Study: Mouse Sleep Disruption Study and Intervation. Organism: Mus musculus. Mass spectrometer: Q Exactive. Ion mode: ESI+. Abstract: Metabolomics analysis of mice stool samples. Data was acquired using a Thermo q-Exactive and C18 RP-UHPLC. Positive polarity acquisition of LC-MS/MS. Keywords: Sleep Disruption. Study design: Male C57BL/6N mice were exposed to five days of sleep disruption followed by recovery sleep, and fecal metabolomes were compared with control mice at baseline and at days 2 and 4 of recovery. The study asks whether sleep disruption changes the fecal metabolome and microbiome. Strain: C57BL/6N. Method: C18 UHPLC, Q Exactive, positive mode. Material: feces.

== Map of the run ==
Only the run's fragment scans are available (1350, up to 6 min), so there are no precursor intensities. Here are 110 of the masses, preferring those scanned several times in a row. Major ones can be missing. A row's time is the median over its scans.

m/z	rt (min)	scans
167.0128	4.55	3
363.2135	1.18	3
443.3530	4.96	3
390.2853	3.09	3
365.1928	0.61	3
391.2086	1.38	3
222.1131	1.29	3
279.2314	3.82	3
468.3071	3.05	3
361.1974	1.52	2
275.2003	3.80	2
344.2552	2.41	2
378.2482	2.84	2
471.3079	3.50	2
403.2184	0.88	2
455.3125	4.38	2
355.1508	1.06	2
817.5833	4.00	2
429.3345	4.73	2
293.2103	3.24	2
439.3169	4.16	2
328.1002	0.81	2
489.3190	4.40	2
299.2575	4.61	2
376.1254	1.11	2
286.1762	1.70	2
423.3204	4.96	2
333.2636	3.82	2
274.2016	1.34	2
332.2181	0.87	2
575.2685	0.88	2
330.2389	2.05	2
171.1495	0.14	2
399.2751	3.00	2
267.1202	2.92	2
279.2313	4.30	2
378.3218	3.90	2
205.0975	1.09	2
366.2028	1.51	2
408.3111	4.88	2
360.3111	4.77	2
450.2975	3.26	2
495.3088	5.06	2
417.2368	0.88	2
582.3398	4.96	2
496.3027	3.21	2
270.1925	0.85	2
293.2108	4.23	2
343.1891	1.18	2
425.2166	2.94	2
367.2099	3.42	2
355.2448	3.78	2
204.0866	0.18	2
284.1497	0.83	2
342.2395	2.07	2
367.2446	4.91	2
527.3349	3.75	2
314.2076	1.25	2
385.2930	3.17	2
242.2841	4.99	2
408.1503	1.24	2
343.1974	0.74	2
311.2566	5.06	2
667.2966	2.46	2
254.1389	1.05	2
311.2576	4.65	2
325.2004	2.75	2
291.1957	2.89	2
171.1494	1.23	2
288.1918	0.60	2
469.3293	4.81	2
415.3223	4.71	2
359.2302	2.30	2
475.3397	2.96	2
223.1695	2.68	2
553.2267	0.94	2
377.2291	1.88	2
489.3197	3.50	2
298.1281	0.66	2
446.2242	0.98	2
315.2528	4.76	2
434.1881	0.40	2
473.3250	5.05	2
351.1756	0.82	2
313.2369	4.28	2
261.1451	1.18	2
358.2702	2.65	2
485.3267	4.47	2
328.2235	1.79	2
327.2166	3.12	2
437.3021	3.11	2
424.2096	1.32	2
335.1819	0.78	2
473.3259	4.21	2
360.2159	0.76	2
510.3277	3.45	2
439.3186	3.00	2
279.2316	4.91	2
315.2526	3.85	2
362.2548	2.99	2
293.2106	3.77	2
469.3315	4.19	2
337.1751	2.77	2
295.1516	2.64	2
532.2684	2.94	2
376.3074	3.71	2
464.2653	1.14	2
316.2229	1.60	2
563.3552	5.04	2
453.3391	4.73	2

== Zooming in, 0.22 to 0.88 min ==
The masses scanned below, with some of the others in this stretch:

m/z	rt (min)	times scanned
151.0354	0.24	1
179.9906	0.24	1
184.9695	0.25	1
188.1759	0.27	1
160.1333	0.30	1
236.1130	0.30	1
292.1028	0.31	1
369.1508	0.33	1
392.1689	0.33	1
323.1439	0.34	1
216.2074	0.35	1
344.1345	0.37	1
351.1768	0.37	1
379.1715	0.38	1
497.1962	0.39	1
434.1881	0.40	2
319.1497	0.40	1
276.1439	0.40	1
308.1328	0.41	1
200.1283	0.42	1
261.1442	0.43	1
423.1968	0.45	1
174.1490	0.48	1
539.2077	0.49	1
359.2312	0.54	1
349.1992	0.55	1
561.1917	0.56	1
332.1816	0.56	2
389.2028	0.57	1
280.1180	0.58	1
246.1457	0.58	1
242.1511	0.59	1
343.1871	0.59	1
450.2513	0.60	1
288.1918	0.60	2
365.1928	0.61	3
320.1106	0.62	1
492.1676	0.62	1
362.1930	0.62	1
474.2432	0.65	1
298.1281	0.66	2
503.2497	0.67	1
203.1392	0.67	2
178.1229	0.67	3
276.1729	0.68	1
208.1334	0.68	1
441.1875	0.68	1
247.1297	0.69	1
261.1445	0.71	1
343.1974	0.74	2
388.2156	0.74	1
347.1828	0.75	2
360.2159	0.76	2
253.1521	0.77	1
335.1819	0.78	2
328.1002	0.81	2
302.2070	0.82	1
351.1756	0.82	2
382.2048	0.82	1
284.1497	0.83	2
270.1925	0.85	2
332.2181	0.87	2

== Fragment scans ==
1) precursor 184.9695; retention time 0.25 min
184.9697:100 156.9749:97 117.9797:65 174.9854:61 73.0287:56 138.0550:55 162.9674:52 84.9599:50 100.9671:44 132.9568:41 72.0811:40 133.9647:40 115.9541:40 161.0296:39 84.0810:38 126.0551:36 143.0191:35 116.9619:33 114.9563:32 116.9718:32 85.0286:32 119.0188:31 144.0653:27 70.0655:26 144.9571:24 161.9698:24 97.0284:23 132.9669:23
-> Neutral losses: CO to 156.9749.

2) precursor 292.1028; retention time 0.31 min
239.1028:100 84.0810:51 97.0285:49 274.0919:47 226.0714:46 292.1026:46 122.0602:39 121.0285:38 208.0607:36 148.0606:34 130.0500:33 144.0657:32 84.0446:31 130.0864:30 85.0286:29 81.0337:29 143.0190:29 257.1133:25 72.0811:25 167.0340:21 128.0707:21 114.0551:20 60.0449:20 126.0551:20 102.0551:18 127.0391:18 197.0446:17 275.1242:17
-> Ion formula C11H18NO8+; adduct and structure open.
Fragment ions: 292.1026 = C11H18NO8+ precursor; 274.0919 = C11H16NO7+; 226.0714 = C10H12NO5+; 208.0607 = C10H10NO4+; 197.0446 = C9H9O5+; 167.0340 = C8H7O4+; 148.0606 = C5H10NO4+; 144.0657 = C6H10NO3+; 130.0864 = C6H12NO2+; 130.0500 = C5H8NO3+; 128.0707 = C6H10NO2+; 127.0391 = C6H7O3+; 126.0551 = C6H8NO2+; 122.0602 = C7H8NO+; 121.0285 = C7H5O2+; 114.0551 = C5H8NO2+; 102.0551 = C4H8NO2+; 97.0285 = C5H5O2+; 85.0286 = C4H5O2+; 84.0810 = C5H10N+; 84.0446 = C4H6NO+; 81.0337 = C5H5O+; 72.0811 = C4H10N+; 60.0449 = C2H6NO+

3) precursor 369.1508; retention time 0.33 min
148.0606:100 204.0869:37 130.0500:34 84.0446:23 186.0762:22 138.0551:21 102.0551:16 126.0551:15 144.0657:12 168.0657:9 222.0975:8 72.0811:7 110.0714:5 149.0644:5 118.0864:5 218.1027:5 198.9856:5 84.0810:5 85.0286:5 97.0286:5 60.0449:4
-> Fragments with one fitting formula: 144.0657 C6H10NO3+, 130.0500 C5H8NO3+, 102.0551 C4H8NO2+, 84.0446 C4H6NO+, 72.0811 C4H10N+.

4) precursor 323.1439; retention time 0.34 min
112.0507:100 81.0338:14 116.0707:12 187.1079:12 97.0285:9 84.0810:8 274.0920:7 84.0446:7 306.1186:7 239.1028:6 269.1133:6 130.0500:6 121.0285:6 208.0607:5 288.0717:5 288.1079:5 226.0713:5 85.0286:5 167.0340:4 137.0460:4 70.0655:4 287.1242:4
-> Fragments with one fitting formula: 130.0500 C5H8NO3+, 116.0707 C5H10NO2+, 84.0810 C5H10N+, 84.0446 C4H6NO+.

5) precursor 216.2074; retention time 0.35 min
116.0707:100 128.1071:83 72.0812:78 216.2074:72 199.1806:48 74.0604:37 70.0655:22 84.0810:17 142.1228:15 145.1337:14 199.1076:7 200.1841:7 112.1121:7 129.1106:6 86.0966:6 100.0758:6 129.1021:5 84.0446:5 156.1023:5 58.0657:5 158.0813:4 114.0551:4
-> C11H26N3O+; most likely C11H25N3O as [M+H]+. No structure assigned.
Fragment ions: 216.2074 = C11H26N3O+ precursor; 199.1806 = C11H23N2O+; 145.1337 = C7H17N2O+; 142.1228 = C8H16NO+; 129.1021 = C6H13N2O+; 128.1071 = C7H14NO+; 112.1121 = C7H14N+; 100.0758 = C5H10NO+; 86.0966 = C5H12N+; 84.0810 = C5H10N+; 84.0446 = C4H6NO+; 74.0604 = C3H8NO+; 72.0812 = C4H10N+; 70.0655 = C4H8N+; 58.0657 = C3H8N+
Chance of each structure for C11H25N3O [M+H]+: CCCC(=O)NCCCNCCCCN (in silico) 0.11; N-[3-(4-aminobutylamino)propyl]-2-methylpropanamide, CC(C)C(=O)NCCCNCCCCN (in silico) 0.04; other 0.85

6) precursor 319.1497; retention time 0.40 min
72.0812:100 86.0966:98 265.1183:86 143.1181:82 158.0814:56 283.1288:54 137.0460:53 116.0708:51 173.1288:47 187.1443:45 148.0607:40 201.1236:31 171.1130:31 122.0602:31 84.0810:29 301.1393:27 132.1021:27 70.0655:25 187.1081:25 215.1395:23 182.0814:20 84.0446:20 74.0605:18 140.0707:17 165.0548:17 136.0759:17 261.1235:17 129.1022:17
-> C13H23N2O7+; most likely C13H22N2O7 as [M+H]+. No structure assigned.
Fragment ions: 301.1393 = C13H21N2O6+; 283.1288 = C13H19N2O5+; 265.1183 = C13H17N2O4+; 215.1395 = C10H19N2O3+; 201.1236 = C9H17N2O3+; 187.1443 = C9H19N2O2+; 187.1081 = C8H15N2O3+; 182.0814 = C9H12NO3+; 173.1288 = C8H17N2O2+; 171.1130 = C8H15N2O2+; 165.0548 = C9H9O3+; 158.0814 = C7H12NO3+; 148.0607 = C5H10NO4+; 143.1181 = C7H15N2O+; 140.0707 = C7H10NO2+; 136.0759 = C8H10NO+; 132.1021 = C6H14NO2+; 129.1022 = C6H13N2O+; 122.0602 = C7H8NO+; 116.0708 = C5H10NO2+; 86.0966 = C5H12N+; 84.0810 = C5H10N+; 84.0446 = C4H6NO+; 74.0605 = C3H8NO+; 72.0812 = C4H10N+; 70.0655 = C4H8N+

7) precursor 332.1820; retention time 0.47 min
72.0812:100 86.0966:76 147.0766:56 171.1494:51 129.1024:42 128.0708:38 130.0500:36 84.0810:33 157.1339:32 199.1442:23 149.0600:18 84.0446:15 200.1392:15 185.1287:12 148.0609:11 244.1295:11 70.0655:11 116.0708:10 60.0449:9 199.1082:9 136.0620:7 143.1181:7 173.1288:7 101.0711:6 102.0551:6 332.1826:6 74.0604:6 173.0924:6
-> C14H26N3O6+; most likely C14H25N3O6 as [M+H]+. No structure assigned.
Fragment ions: 332.1826 = C14H26N3O6+ precursor; 244.1295 = C10H18N3O4+; 200.1392 = C9H18N3O2+; 199.1442 = C10H19N2O2+; 199.1082 = C9H15N2O3+; 185.1287 = C9H17N2O2+; 173.1288 = C8H17N2O2+; 173.0924 = C7H13N2O3+; 171.1494 = C9H19N2O+; 157.1339 = C8H17N2O+; 149.0600 = C9H9O2+; 148.0609 = C5H10NO4+; 147.0766 = C5H11N2O3+; 143.1181 = C7H15N2O+; 130.0500 = C5H8NO3+; 129.1024 = C6H13N2O+; 128.0708 = C6H10NO2+; 116.0708 = C5H10NO2+; 102.0551 = C4H8NO2+; 101.0711 = C4H9N2O+; 86.0966 = C5H12N+; 84.0810 = C5H10N+; 84.0446 = C4H6NO+; 74.0604 = C3H8NO+; 72.0812 = C4H10N+; 70.0655 = C4H8N+; 60.0449 = C2H6NO+
Chance of each structure for C14H25N3O6 [M+H]+: Val-Val-Asp, CC(C)C(N)C(=O)NC(C(=O)NC(CC(=O)O)C(=O)O)C(C)C 0.16; other 0.84

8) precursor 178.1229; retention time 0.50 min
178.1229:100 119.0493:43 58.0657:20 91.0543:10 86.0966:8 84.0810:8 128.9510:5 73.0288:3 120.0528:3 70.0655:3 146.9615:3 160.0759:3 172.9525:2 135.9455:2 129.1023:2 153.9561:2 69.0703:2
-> Ion formula C11H16NO+; adduct and structure open.
Fragment ions: 178.1229 = C11H16NO+ precursor; 119.0493 = C8H7O+; 91.0543 = C7H7+; 86.0966 = C5H12N+; 84.0810 = C5H10N+; 70.0655 = C4H8N+; 69.0703 = C5H9+; 58.0657 = C3H8N+
Chance of each structure for C11H16NO [M]+: (3-formylphenyl)methyl-trimethylazanium, C[N+](C)(C)Cc1cccc(C=O)c1 0.34; (2-formylphenyl)methyl-trimethylazanium, C[N+](C)(C)Cc1ccccc1C=O 0.27; trimethyl(phenacyl)azanium, C[N+](C)(C)CC(=O)c1ccccc1 0.16; (4-formylphenyl)methyl-trimethylazanium, C[N+](C)(C)Cc1ccc(C=O)cc1 0.04; other 0.19

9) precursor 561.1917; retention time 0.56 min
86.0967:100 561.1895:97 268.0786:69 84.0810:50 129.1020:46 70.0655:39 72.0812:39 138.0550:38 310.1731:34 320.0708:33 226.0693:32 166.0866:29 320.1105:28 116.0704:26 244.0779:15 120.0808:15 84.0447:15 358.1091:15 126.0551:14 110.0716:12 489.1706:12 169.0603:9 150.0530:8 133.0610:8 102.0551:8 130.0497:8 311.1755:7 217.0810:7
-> [M+Na]+ of C21H34N2O14; probably (NAG)(DAM)-None, CC(=O)NC1C(OC2C(COC(C)=O)OC(O)C(NC(C)=O)C2OC(C)C(=O)O)OC(CO)C(O)C1O or a near isomer.
Fragment ions: 561.1895 = C21H34N2NaO14+ precursor; 358.1091 = C13H21NNaO9+; 320.1105 = C14H19NNaO6+; 268.0786 = C10H15NNaO6+; 244.0779 = C8H15NNaO6+; 226.0693 = C8H13NNaO5+; 169.0603 = C7H9N2O3+; 166.0866 = C9H12NO2+; 150.0530 = C6H9NNaO2+; 138.0550 = C7H8NO2+; 133.0610 = C4H9N2O3+; 130.0497 = C5H8NO3+; 129.1020 = C6H13N2O+; 126.0551 = C6H8NO2+; 120.0808 = C8H10N+; 116.0704 = C5H10NO2+; 102.0551 = C4H8NO2+; 86.0967 = C5H12N+; 84.0810 = C5H10N+; 84.0447 = C4H6NO+; 72.0812 = C4H10N+; 70.0655 = C4H8N+
Chance of each structure for C21H34N2O14 [M+Na]+: (NAG)(DAM)-None, CC(=O)NC1C(OC2C(COC(C)=O)OC(O)C(NC(C)=O)C2OC(C)C(=O)O)OC(CO)C(O)C1O 0.08; (DAG)(NAM)-None, CC(=O)NC1C(OC2C(CO)OC(O)C(NC(C)=O)C2OC(C)C(=O)O)OC(COC(C)=O)C(O)C1O 0.03; other 0.89

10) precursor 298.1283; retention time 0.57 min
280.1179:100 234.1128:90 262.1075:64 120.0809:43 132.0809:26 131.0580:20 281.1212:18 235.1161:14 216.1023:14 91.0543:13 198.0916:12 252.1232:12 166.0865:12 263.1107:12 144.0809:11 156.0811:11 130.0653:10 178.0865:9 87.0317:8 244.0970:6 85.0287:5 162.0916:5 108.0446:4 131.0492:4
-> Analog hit: a known compound | O=CC(NC(Cc1ccccc1)C(=O)O)C(O)C(O)C(O)CO | [M+H]+ | delta -30.0106 | -CH2O. Formula C14H19NO6, [M+H]+. Treat the relationship as a lead only.
Fragment ions: 280.1179 = C14H18NO5+; 262.1075 = C14H16NO4+; 252.1232 = C13H18NO4+; 244.0970 = C14H14NO3+; 234.1128 = C13H16NO3+; 216.1023 = C13H14NO2+; 198.0916 = C13H12NO+; 178.0865 = C10H12NO2+; 166.0865 = C9H12NO2+; 162.0916 = C10H12NO+; 156.0811 = C11H10N+; 144.0809 = C10H10N+; 132.0809 = C9H10N+; 131.0492 = C9H7O+; 130.0653 = C9H8N+; 120.0809 = C8H10N+; 91.0543 = C7H7+; 85.0287 = C4H5O2+

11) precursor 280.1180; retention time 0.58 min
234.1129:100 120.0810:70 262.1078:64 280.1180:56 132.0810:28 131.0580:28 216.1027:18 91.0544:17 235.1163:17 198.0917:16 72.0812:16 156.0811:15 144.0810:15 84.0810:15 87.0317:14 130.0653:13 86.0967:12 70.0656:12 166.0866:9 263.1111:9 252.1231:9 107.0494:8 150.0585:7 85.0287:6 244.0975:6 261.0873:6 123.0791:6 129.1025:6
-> Ion formula C14H18NO5+; adduct and structure open.
Fragment ions: 280.1180 = C14H18NO5+ precursor; 262.1078 = C14H16NO4+; 252.1231 = C13H18NO4+; 244.0975 = C14H14NO3+; 234.1129 = C13H16NO3+; 216.1027 = C13H14NO2+; 198.0917 = C13H12NO+; 166.0866 = C9H12NO2+; 156.0811 = C11H10N+; 144.0810 = C10H10N+; 132.0810 = C9H10N+; 130.0653 = C9H8N+; 120.0810 = C8H10N+; 107.0494 = C7H7O+; 91.0544 = C7H7+; 86.0967 = C5H12N+; 85.0287 = C4H5O2+; 84.0810 = C5H10N+; 72.0812 = C4H10N+; 70.0656 = C4H8N+

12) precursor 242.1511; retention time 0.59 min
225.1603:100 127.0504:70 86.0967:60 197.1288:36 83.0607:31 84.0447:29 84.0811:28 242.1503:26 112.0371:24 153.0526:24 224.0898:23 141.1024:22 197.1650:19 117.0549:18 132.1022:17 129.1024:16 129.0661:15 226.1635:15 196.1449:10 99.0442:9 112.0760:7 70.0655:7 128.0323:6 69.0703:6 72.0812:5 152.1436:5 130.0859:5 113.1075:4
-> Ion formula C11H20N3O3+; adduct and structure open. Likely class: Carboxylic acids and derivatives.
Fragment ions: 242.1503 = C11H20N3O3+ precursor; 197.1288 = C10H17N2O2+; 196.1449 = C10H18N3O+; 153.0526 = C6H7N3O2+•; 152.1436 = C10H18N+; 141.1024 = C7H13N2O+; 132.1022 = C6H14NO2+; 130.0859 = C6H12NO2+; 129.1024 = C6H13N2O+; 129.0661 = C5H9N2O2+; 127.0504 = C5H7N2O2+; 117.0549 = C5H9O3+; 113.1075 = C6H13N2+; 112.0760 = C6H10NO+; 99.0442 = C5H7O2+; 86.0967 = C5H12N+; 84.0811 = C5H10N+; 84.0447 = C4H6NO+; 83.0607 = C4H7N2+; 72.0812 = C4H10N+; 70.0655 = C4H8N+; 69.0703 = C5H9+
Chance of each structure: CCC(C)C(NC(=O)C1CCC(N)=N1)C(=O)O as [M+H]+ (in silico) 0.15; Gln-Ile, CCC(C)C(NC(=O)C(N)CCC(N)=O)C(=O)O as [M+H-H2O]+ 0.08; CC(C)CC1NC(=O)C(CCC(N)=O)NC1=O as [M+H]+ 0.05; other 0.72

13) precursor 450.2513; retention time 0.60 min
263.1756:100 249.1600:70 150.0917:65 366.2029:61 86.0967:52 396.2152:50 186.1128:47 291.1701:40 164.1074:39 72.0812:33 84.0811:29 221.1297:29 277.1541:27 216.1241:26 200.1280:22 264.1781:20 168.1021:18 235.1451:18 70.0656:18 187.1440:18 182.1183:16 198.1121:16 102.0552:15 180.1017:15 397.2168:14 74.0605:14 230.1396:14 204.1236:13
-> Fragments with one fitting formula: 102.0552 C4H8NO2+, 86.0967 C5H12N+, 84.0811 C5H10N+, 74.0605 C3H8NO+, 72.0812 C4H10N+, 70.0656 C4H8N+.

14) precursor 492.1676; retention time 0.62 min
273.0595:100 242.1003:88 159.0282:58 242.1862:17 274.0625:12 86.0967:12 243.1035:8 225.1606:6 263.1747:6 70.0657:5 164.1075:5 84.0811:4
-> Fragments with one fitting formula: 86.0967 C5H12N+, 70.0657 C4H8N+.

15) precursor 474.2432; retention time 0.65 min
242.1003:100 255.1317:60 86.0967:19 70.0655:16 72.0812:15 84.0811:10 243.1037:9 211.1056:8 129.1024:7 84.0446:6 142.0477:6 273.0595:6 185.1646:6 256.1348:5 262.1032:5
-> Fragments with one fitting formula: 86.0967 C5H12N+, 84.0811 C5H10N+, 84.0446 C4H6NO+, 72.0812 C4H10N+, 70.0655 C4H8N+.

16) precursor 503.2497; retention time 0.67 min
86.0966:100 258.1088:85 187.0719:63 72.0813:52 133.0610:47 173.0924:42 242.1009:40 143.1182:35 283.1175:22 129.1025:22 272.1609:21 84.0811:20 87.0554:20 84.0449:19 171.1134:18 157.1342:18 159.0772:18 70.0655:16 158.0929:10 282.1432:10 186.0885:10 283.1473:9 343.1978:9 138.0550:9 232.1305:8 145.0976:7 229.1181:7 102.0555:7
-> Fragments with one fitting formula: 157.1342 C8H17N2O+, 102.0555 C4H8NO2+, 87.0554 C3H7N2O+, 86.0966 C5H12N+, 84.0811 C5H10N+, 84.0449 C4H6NO+, 72.0813 C4H10N+, 70.0655 C4H8N+.

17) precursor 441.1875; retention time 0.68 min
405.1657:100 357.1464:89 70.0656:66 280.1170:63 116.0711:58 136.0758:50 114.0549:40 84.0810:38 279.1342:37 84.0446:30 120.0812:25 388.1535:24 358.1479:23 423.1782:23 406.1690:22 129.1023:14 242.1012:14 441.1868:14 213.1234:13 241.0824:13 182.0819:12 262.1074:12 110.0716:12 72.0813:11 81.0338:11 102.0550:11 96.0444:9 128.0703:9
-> Ion formula probably C20H29N2O9+.
Fragment ions: 441.1868 = C20H29N2O9+ precursor; 423.1782 = C20H27N2O8+; 405.1657 = C20H25N2O7+; 357.1464 = C19H21N2O5+; 280.1170 = C14H18NO5+; 279.1342 = C14H19N2O4+; 262.1074 = C14H16NO4+; 242.1012 = C11H16NO5+; 241.0824 = C10H13N2O5+; 213.1234 = C10H17N2O3+; 182.0819 = C9H12NO3+; 136.0758 = C8H10NO+; 129.1023 = C6H13N2O+; 128.0703 = C6H10NO2+; 120.0812 = C8H10N+; 116.0711 = C5H10NO2+; 114.0549 = C5H8NO2+; 102.0550 = C4H8NO2+; 96.0444 = C5H6NO+; 84.0810 = C5H10N+; 84.0446 = C4H6NO+; 81.0338 = C5H5O+; 72.0813 = C4H10N+; 70.0656 = C4H8N+
Chance of each structure for C20H28N2O9 [M+H]+: O=C(CNC(Cc1ccc(O)cc1)C(=O)N1CCCC1C(=O)O)C(O)C(O)C(O)CO (in silico) 0.08; NC(Cc1ccc(O)cc1)C(=O)N1CCCC1C(=O)OCC1OC(O)C(O)C(O)C1O 0.05; O=C(O)C1CCCN1C(=O)C(Cc1ccc(O)cc1)NCC1(O)OC(CO)C(O)C1O (in silico) 0.03; other 0.84

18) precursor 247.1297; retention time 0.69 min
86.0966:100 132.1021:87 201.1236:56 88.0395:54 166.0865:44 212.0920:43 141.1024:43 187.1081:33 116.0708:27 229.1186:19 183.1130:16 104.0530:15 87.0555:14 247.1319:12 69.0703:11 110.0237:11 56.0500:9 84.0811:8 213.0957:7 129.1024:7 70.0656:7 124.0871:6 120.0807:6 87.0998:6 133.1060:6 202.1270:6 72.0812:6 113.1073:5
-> C10H18N2O5, seen as [M+H]+. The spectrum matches aspartylleucine, C(=O)(O)C(CC(C)C)NC(=O)C(N)CC(=O)O (MSI level 2). Regioisomers cannot be ruled out by MS2.
Fragment ions: 247.1319 = C10H19N2O5+ precursor; 229.1186 = C10H17N2O4+; 212.0920 = C10H14NO4+; 201.1236 = C9H17N2O3+; 187.1081 = C8H15N2O3+; 183.1130 = C9H15N2O2+; 166.0865 = C9H12NO2+; 141.1024 = C7H13N2O+; 132.1021 = C6H14NO2+; 129.1024 = C6H13N2O+; 120.0807 = C8H10N+; 116.0708 = C5H10NO2+; 113.1073 = C6H13N2+; 110.0237 = C5H4NO2+; 88.0395 = C3H6NO2+; 87.0555 = C3H7N2O+; 86.0966 = C5H12N+; 84.0811 = C5H10N+; 72.0812 = C4H10N+; 70.0656 = C4H8N+; 69.0703 = C5H9+; 56.0500 = C3H6N+

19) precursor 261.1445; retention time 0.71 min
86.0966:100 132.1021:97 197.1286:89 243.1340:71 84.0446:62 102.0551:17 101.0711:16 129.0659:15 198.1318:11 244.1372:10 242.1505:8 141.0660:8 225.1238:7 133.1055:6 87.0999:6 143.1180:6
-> C11H21N2O5+; most likely C11H20N2O5 as [M+H]+. No structure assigned.
Fragment ions: 243.1340 = C11H19N2O4+; 225.1238 = C11H17N2O3+; 197.1286 = C10H17N2O2+; 143.1180 = C7H15N2O+; 141.0660 = C6H9N2O2+; 132.1021 = C6H14NO2+; 129.0659 = C5H9N2O2+; 102.0551 = C4H8NO2+; 101.0711 = C4H9N2O+; 86.0966 = C5H12N+; 84.0446 = C4H6NO+
Chance of each structure for C11H20N2O5 [M+H]+: glutamylisoleucine, CCC(C)C(NC(=O)C(N)CCC(=O)O)C(=O)O 0.43; Glu-Leu, CC(C)CC(NC(=O)C(N)CCC(=O)O)C(=O)O 0.03; gamma-Glu-Ile, CCC(C)C(NC(=O)CCC(N)C(=O)O)C(=O)O 0.03; other 0.51

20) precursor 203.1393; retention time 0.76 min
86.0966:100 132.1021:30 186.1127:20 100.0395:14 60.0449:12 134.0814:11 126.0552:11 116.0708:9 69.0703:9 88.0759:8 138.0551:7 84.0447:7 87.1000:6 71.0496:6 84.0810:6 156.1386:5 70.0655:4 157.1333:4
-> C9H19N2O3+; most likely C9H18N2O3 as [M+H]+. No structure assigned.
Fragment ions: 186.1127 = C9H16NO3+; 157.1333 = C8H17N2O+; 134.0814 = C5H12NO3+; 132.1021 = C6H14NO2+; 126.0552 = C6H8NO2+; 116.0708 = C5H10NO2+; 100.0395 = C4H6NO2+; 88.0759 = C4H10NO+; 86.0966 = C5H12N+; 84.0810 = C5H10N+; 84.0447 = C4H6NO+; 71.0496 = C4H7O+; 70.0655 = C4H8N+; 69.0703 = C5H9+; 60.0449 = C2H6NO+
Chance of each structure for C9H18N2O3 [M+H]+: 2-(3-aminopropanoylamino)-3-methylpentanoic acid, CCC(C)C(NC(=O)CCN)C(=O)O 0.10; other 0.90

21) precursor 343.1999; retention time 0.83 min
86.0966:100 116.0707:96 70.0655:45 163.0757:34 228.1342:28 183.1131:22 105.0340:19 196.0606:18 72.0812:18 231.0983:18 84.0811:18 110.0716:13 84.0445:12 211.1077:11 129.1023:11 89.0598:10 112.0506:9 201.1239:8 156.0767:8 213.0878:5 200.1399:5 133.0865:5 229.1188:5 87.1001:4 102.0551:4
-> Tentatively Leu-Asn-Pro, CC(C)CC(N)C(=O)NC(CC(N)=O)C(=O)N1CCCC1C(=O)O or a related isomer (C15H26N4O5, [M+H]+).
Fragment ions: 231.0983 = C9H15N2O5+; 229.1188 = C10H17N2O4+; 228.1342 = C10H18N3O3+; 213.0878 = C9H13N2O4+; 211.1077 = C10H15N2O3+; 201.1239 = C9H17N2O3+; 200.1399 = C9H18N3O2+; 196.0606 = C9H10NO4+; 183.1131 = C9H15N2O2+; 163.0757 = C10H11O2+; 156.0767 = C6H10N3O2+; 133.0865 = C6H13O3+; 129.1023 = C6H13N2O+; 116.0707 = C5H10NO2+; 112.0506 = C4H6N3O+; 110.0716 = C5H8N3+; 105.0340 = C7H5O+; 102.0551 = C4H8NO2+; 89.0598 = C4H9O2+; 86.0966 = C5H12N+; 84.0811 = C5H10N+; 84.0445 = C4H6NO+; 72.0812 = C4H10N+; 70.0655 = C4H8N+
Chance of each structure for C15H26N4O5 [M+H]+: Leu-Asn-Pro, CC(C)CC(N)C(=O)NC(CC(N)=O)C(=O)N1CCCC1C(=O)O 0.12; Ile-Asn-Pro, CCC(C)C(N)C(=O)NC(CC(N)=O)C(=O)N1CCCC1C(=O)O 0.06; other 0.82

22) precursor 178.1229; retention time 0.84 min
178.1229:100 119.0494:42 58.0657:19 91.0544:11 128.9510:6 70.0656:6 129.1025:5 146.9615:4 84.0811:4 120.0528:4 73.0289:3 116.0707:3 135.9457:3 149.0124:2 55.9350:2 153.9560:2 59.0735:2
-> [M]+ of C11H16NO, probably trimethyl(phenacyl)azanium, C[N+](C)(C)CC(=O)c1ccccc1.
Fragment ions: 178.1229 = C11H16NO+ precursor; 119.0494 = C8H7O+ (piece *CC(=O)c1ccccc1); 91.0544 = C7H7+; 84.0811 = C5H10N+; 70.0656 = C4H8N+; 58.0657 = C3H8N+ dimethyliminium
Chance of each structure for C11H16NO [M]+: trimethyl(phenacyl)azanium, C[N+](C)(C)CC(=O)c1ccccc1 0.75; other 0.25

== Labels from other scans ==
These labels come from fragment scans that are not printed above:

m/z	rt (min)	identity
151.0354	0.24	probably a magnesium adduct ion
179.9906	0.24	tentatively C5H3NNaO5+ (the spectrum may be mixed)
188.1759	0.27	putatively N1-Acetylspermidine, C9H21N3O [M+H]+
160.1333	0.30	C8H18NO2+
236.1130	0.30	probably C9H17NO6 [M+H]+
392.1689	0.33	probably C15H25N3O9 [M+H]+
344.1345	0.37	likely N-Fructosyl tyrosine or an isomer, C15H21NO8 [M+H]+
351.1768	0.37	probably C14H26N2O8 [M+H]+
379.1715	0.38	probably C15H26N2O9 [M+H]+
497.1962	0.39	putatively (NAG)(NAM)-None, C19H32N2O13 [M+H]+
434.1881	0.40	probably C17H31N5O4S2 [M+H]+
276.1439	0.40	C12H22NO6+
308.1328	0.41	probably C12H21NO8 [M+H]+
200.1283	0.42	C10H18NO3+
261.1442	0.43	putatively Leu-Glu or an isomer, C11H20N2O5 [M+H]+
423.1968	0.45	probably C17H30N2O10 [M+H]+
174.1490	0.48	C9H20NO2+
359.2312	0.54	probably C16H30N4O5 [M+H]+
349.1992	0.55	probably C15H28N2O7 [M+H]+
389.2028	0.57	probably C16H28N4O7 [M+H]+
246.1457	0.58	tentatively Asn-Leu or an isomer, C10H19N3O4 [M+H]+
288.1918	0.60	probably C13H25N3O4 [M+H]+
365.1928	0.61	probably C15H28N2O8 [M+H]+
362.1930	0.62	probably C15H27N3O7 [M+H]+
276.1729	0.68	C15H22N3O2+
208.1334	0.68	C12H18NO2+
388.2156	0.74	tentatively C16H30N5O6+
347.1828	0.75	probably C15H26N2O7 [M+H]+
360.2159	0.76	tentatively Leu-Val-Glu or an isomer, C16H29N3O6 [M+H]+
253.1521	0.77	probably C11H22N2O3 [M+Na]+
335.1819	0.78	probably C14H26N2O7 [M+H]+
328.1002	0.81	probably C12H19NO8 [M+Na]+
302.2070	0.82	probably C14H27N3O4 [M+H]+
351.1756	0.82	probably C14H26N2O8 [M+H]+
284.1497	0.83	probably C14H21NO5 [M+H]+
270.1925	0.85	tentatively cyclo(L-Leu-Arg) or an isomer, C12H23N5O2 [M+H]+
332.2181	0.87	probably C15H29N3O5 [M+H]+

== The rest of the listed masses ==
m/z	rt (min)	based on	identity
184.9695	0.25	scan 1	not assigned
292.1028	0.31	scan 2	C11H18NO8+
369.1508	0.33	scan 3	not assigned
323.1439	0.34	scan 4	not assigned
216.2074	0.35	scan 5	probably C11H25N3O [M+H]+
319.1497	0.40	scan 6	probably C13H22N2O7 [M+H]+
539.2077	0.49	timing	probably [M+H]+ of the molecule that gives 561.1917 (likely (NAG)(DAM)-None or an isomer)
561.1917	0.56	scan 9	likely (NAG)(DAM)-None or an isomer, C21H34N2O14 [M+Na]+
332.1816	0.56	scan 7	probably C14H25N3O6 [M+H]+
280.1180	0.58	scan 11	C14H18NO5+
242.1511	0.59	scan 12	C11H20N3O3+
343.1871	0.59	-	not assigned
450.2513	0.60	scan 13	not assigned
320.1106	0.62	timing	probably [M+Na]+ of the molecule that gives 298.1281 (C14H19NO6)
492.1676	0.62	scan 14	not assigned
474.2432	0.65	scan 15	not assigned
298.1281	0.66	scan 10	probably C14H19NO6 [M+H]+
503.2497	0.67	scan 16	not assigned
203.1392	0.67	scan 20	probably C9H18N2O3 [M+H]+
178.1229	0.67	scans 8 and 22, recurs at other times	likely trimethyl(phenacyl)azanium, C11H16NO [M]+ (perhaps background, or a peak's tail)
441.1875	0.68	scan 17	tentatively C20H29N2O9+
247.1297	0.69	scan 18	putatively aspartylleucine or an isomer, C10H18N2O5 [M+H]+
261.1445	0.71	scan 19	probably C11H20N2O5 [M+H]+
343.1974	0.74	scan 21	tentatively Leu-Asn-Pro or an isomer, C15H26N4O5 [M+H]+
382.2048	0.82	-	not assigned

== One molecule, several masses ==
- At 0.56 min, 2 masses probably come from one molecule, likely (NAG)(DAM)-None or an isomer (C21H34N2O14): 561.1917 [M+Na]+ and 539.2077 [M+H]+.
- At 0.66 min, 2 masses probably come from one molecule, C14H19NO6: 298.1281 [M+H]+ and 320.1106 [M+Na]+.